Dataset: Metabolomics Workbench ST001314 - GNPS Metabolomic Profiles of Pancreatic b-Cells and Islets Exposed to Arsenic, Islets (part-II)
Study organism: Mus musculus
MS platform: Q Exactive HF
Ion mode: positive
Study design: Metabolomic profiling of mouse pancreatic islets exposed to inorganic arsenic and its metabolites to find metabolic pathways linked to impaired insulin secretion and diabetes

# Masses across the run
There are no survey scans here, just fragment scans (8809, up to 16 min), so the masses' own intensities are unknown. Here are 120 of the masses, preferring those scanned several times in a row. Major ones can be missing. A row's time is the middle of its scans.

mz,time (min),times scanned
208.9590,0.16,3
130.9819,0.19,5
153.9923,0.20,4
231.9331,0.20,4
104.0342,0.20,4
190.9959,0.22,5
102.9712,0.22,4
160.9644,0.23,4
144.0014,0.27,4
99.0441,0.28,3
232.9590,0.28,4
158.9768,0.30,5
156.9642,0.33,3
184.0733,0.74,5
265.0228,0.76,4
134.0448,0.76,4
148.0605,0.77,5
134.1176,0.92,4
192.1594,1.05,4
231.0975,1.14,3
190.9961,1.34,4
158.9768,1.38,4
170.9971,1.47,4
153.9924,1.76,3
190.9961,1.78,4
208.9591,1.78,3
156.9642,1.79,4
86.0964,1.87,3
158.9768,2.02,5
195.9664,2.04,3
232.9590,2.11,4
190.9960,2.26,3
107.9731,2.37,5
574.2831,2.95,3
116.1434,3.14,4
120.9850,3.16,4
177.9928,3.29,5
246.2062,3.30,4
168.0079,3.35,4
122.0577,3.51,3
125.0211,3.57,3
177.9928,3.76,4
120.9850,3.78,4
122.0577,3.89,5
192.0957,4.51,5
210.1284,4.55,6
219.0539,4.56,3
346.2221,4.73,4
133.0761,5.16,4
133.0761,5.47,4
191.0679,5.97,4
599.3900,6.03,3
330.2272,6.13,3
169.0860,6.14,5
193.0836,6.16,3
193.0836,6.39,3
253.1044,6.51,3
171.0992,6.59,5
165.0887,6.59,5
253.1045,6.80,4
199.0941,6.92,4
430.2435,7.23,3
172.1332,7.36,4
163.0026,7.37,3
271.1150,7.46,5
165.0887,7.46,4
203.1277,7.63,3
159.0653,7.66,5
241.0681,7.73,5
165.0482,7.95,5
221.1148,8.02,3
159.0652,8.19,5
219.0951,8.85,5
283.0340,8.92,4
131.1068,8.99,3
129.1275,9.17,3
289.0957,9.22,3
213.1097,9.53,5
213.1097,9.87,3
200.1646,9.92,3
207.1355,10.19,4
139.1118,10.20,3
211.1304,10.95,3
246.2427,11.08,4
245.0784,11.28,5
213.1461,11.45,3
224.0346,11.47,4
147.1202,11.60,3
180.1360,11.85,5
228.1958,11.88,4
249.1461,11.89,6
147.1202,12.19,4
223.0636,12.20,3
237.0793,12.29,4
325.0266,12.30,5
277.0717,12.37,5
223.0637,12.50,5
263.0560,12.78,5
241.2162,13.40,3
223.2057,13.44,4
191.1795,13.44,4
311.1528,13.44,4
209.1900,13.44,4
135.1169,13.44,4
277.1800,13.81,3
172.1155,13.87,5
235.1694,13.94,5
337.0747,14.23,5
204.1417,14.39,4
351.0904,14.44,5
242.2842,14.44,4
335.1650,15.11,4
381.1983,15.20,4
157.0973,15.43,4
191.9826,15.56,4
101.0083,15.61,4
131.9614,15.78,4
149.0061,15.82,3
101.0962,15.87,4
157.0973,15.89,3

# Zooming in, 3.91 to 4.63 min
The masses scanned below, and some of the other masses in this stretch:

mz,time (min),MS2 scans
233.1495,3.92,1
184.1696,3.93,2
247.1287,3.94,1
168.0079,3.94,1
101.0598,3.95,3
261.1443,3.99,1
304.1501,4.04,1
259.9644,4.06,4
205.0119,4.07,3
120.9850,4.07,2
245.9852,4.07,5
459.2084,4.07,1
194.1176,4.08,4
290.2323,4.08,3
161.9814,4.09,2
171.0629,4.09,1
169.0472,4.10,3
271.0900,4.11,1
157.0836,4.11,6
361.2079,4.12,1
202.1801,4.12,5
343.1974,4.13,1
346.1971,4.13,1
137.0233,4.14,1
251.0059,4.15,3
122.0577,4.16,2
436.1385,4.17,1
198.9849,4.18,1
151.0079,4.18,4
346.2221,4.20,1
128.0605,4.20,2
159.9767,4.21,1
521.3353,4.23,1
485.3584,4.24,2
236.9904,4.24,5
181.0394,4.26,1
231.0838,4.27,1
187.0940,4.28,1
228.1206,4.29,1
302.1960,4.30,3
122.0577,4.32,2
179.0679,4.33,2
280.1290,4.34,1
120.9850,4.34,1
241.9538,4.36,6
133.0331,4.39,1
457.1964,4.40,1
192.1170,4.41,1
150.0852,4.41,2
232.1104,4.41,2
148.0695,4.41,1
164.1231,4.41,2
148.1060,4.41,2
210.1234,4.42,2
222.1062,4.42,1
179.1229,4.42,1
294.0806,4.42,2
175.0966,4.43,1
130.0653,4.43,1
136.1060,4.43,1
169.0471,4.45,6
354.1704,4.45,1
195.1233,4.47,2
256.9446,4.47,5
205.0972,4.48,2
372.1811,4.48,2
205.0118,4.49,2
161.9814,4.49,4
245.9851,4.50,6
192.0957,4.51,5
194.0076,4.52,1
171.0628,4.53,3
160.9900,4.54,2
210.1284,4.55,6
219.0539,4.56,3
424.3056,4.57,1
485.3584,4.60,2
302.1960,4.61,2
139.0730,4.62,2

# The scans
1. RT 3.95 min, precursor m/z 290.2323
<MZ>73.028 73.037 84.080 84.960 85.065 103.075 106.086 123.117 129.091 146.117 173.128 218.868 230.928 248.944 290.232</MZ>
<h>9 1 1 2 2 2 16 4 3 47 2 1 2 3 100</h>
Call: Ion formula probably C15H32NO4+. Estimated probability 0.72.
Structure candidates for C15H31NO4 [M+H]+, most likely first: CC1(C)CC(OCCO)CC(C)(C)N1CCOCCO 0.42 | not listed 0.58
Peak assignments: 73.028: C3H5O2+ | 103.075: C5H11O2+ | 106.086: C4H12NO2+ | 123.117: C9H15+ | 129.091: C7H13O2+ | 146.117: C7H16NO2+ | 290.232: precursor

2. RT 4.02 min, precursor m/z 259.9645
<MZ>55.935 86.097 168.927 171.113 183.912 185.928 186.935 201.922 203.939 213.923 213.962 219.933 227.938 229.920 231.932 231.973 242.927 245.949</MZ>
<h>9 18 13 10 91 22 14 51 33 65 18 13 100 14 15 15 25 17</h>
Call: Reads as inorganic or metal-containing ion. Estimated probability 0.80.

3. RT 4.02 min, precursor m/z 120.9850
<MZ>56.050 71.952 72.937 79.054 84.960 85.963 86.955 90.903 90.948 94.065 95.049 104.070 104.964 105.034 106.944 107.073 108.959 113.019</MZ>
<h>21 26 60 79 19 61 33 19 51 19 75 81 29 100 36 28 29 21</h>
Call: Unassigned.

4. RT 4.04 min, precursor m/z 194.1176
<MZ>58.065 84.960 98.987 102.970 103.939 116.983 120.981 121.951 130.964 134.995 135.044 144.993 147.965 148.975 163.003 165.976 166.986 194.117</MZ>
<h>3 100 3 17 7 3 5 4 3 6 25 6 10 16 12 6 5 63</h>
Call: Ion formula probably C11H16NO2+. This spectrum alone may not be enough to confirm it. Much of the strong signal is not assigned to this ion.

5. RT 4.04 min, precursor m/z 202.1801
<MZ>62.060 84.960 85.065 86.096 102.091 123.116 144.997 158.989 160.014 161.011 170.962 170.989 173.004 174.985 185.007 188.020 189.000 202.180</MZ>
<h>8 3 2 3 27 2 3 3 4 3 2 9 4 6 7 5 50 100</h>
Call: Composition C11H24NO2+; not identified further.

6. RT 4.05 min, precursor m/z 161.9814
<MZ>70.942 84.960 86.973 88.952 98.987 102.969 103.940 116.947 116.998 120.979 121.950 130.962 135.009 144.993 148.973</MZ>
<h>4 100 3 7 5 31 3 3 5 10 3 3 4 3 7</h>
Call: Reads as inorganic or metal-containing ion. Estimated probability 0.80.

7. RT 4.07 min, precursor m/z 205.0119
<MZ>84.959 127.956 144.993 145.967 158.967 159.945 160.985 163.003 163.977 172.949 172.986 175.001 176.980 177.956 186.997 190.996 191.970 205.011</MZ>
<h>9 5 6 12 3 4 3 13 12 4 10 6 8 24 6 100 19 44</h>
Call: Reads as inorganic or metal-containing ion. Estimated probability 0.80.

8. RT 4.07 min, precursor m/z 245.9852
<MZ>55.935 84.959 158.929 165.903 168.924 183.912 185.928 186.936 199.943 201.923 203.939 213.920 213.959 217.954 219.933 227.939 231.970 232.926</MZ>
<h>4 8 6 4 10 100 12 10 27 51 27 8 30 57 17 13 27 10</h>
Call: Reads as inorganic or metal-containing ion. Estimated probability 0.80.

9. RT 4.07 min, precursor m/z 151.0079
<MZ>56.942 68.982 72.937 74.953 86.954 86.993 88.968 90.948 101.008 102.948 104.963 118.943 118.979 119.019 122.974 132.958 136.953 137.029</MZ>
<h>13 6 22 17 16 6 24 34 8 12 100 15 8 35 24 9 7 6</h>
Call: Reads as inorganic or metal-containing ion. Estimated probability 0.80.

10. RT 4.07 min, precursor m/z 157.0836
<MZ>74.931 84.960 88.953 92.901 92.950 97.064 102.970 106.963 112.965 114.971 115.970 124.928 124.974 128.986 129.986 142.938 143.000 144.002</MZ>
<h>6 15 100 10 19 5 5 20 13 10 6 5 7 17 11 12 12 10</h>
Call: Reads as inorganic or metal-containing ion. This scan alone may not settle the call. Estimated probability 0.78.

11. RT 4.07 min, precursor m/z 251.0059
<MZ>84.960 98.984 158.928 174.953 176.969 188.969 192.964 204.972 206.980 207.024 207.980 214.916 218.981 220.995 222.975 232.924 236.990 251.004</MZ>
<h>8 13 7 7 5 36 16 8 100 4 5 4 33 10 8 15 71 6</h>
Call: Reads as inorganic or metal-containing ion. Estimated probability 0.80.

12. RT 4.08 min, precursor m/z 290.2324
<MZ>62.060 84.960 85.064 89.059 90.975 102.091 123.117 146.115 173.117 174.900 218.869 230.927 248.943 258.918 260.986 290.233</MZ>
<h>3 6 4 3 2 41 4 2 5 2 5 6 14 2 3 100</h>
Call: Ion formula probably C15H32NO4+. This scan alone may not settle the call. Estimated probability 0.70.
Structure candidates for C15H31NO4 [M+H]+, most likely first: CC1(C)CC(OCCO)CC(C)(C)N1CCOCCO 0.26 | not listed 0.74
Peak assignments: 62.060: C2H8NO+ | 85.064: C5H9O+ | 102.091: C5H12NO+ | 123.117: C9H15+ | 173.117: C9H17O3+ | 290.233: precursor

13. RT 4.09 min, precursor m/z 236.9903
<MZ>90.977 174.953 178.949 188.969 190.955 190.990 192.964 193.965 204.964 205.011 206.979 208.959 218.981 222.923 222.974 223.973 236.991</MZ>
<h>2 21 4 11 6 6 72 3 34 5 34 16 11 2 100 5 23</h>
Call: Reads as inorganic or metal-containing ion. Estimated probability 0.80.

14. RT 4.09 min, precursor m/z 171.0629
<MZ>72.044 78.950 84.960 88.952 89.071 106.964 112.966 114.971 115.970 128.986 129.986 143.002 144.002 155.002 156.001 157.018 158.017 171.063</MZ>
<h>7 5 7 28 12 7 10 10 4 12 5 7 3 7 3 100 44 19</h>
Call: Ion formula probably C6H12NaO4+. This spectrum alone may not be enough to confirm it. Much of the strong signal is not assigned to this ion.

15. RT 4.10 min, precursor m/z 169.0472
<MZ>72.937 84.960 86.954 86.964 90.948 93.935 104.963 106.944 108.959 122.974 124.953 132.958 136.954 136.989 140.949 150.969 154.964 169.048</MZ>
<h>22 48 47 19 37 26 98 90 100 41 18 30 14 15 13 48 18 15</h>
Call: Composition C6H10NaO4+; not identified further. Another ion of the same compound would help confirm this. Much of the strong signal is not assigned to this ion.

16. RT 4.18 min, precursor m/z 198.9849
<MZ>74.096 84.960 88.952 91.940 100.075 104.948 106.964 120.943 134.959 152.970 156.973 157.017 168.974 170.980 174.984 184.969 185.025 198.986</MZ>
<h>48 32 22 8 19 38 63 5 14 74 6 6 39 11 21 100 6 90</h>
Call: Reads as inorganic or metal-containing ion. Estimated probability 0.80.

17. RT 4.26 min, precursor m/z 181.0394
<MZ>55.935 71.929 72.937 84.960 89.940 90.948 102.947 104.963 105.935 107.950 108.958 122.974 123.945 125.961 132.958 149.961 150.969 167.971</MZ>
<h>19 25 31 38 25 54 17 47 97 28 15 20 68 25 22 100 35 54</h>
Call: Reads as inorganic or metal-containing ion. Estimated probability 0.80.

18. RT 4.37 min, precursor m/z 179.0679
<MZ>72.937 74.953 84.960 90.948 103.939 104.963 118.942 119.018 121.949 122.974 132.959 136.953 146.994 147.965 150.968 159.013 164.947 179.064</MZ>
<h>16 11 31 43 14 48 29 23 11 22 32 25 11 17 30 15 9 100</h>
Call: Unassigned.

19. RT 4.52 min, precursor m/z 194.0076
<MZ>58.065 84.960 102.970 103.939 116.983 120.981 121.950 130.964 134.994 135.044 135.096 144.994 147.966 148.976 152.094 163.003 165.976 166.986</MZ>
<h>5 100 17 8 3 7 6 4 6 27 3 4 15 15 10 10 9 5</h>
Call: Reads as inorganic or metal-containing ion. Estimated probability 0.80.

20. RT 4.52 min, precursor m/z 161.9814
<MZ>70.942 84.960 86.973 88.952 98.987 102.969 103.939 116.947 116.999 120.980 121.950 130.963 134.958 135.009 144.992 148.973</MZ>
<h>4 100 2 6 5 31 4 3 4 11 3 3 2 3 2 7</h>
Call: Reads as inorganic or metal-containing ion. Estimated probability 0.80.

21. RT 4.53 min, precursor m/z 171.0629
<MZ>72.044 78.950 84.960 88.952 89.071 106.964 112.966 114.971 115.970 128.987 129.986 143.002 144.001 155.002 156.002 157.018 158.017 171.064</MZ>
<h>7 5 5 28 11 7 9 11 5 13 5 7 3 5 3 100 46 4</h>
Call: Ion formula probably C6H12NaO4+. This spectrum alone may not be enough to confirm it. Much of the strong signal is not assigned to this ion.

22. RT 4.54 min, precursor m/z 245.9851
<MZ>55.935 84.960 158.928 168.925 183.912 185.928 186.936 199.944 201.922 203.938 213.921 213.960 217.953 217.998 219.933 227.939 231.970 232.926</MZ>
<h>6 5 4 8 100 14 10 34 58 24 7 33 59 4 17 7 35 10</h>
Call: Reads as inorganic or metal-containing ion. Estimated probability 0.80.

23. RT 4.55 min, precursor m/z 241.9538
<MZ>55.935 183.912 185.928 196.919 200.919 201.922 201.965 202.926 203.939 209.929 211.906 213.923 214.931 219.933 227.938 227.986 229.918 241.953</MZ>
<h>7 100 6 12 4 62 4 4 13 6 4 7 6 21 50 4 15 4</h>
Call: Reads as inorganic or metal-containing ion. Estimated probability 0.80.

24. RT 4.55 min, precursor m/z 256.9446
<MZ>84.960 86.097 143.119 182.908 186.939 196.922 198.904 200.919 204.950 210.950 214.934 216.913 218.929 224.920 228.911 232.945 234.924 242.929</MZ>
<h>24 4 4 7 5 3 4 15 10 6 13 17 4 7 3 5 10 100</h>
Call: Reads as inorganic or metal-containing ion. Estimated probability 0.80.

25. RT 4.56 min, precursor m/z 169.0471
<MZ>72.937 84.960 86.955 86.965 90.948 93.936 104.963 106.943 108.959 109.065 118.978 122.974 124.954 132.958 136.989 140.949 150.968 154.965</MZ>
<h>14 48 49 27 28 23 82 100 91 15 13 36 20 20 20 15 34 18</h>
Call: Reads as inorganic or metal-containing ion. Estimated probability 0.80.

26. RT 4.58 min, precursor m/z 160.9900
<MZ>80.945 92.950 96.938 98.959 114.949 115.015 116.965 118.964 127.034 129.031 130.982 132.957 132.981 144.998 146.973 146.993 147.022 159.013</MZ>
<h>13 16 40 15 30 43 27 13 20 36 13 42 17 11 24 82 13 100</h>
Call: Neutral losses: C2H6O to 114.949.

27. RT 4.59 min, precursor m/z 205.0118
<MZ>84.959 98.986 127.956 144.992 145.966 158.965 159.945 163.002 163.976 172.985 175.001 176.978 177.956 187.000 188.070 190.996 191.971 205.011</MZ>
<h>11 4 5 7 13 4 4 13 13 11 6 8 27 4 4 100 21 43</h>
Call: Reads as inorganic or metal-containing ion. Estimated probability 0.80.

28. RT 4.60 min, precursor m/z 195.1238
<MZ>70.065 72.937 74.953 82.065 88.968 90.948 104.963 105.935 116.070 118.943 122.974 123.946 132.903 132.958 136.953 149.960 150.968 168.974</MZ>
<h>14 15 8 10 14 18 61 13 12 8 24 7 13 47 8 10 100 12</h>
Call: No confident match or formula.

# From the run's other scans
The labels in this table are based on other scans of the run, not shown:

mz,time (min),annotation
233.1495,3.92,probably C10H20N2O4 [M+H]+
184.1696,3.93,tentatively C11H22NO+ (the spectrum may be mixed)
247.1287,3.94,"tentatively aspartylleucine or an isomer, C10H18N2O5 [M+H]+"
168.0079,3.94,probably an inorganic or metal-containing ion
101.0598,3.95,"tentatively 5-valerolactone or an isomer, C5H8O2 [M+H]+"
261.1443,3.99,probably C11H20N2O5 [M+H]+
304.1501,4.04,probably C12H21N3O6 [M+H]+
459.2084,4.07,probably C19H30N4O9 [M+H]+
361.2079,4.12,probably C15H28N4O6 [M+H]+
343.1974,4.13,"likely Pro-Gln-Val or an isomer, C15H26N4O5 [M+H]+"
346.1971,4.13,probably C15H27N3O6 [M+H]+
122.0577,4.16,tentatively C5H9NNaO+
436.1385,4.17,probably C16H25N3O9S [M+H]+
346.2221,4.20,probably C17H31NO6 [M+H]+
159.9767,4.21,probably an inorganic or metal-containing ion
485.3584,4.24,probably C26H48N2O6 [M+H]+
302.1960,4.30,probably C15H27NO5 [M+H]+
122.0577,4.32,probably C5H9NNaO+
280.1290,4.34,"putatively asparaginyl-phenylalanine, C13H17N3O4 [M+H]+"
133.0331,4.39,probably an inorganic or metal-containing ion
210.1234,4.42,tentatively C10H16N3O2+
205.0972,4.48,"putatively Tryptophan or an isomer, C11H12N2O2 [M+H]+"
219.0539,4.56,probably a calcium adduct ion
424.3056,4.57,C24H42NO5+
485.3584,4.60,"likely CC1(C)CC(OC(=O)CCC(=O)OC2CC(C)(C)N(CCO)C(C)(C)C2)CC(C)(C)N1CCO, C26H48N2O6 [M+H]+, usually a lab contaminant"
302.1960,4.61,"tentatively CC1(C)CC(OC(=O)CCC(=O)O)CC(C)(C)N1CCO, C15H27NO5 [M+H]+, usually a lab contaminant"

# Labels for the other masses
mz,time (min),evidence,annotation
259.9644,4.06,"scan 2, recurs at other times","probably an inorganic or metal-containing ion (perhaps background, or a peak's tail)"
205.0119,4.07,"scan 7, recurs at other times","probably an inorganic or metal-containing ion (perhaps background, or a peak's tail)"
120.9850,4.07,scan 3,unknown
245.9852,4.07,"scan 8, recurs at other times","probably an inorganic or metal-containing ion (perhaps background, or a peak's tail)"
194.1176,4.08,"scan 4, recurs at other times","tentatively C11H16NO2+ (the spectrum may be mixed) (perhaps background, or a peak's tail)"
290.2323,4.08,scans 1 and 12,tentatively C15H32NO4+
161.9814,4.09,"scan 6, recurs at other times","probably an inorganic or metal-containing ion (perhaps background, or a peak's tail)"
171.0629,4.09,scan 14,tentatively C6H12NaO4+ (the spectrum may be mixed)
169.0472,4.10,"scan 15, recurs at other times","probably C6H10NaO4+ (the spectrum may be mixed) (perhaps background, or a peak's tail)"
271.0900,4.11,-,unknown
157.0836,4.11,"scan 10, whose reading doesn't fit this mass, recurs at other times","unknown (perhaps background, or a peak's tail)"
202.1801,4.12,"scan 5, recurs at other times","probably C11H24NO2+ (perhaps background, or a peak's tail)"
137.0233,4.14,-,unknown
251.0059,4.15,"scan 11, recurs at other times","probably an inorganic or metal-containing ion (perhaps background, or a peak's tail)"
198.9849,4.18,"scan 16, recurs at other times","probably an inorganic or metal-containing ion (perhaps background, or a peak's tail)"
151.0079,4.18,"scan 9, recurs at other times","probably an inorganic or metal-containing ion (perhaps background, or a peak's tail)"
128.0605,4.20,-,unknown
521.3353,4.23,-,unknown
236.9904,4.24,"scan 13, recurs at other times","probably an inorganic or metal-containing ion (perhaps background, or a peak's tail)"
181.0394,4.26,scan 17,probably an inorganic or metal-containing ion
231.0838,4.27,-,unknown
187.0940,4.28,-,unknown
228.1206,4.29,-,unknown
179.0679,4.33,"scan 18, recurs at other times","unknown (perhaps background, or a peak's tail)"
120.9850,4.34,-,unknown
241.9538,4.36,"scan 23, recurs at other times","probably an inorganic or metal-containing ion (perhaps background, or a peak's tail)"
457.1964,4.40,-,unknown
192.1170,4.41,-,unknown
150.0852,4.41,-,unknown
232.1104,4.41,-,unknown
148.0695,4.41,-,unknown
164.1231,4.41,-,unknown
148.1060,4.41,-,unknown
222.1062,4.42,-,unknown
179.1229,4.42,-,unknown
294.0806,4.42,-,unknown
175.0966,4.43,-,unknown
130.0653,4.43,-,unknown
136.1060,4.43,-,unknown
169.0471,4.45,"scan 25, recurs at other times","probably an inorganic or metal-containing ion (perhaps background, or a peak's tail)"
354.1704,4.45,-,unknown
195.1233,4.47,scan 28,unknown
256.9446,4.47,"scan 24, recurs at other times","probably an inorganic or metal-containing ion (perhaps background, or a peak's tail)"
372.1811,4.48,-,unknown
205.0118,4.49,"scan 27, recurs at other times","probably an inorganic or metal-containing ion (perhaps background, or a peak's tail)"
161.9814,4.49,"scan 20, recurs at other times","probably an inorganic or metal-containing ion (perhaps background, or a peak's tail)"
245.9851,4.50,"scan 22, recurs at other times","probably an inorganic or metal-containing ion (perhaps background, or a peak's tail)"
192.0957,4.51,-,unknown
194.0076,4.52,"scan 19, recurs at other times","probably an inorganic or metal-containing ion (perhaps background, or a peak's tail)"
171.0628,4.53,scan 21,tentatively C6H12NaO4+ (the spectrum may be mixed)
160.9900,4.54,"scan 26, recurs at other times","unknown (perhaps background, or a peak's tail)"
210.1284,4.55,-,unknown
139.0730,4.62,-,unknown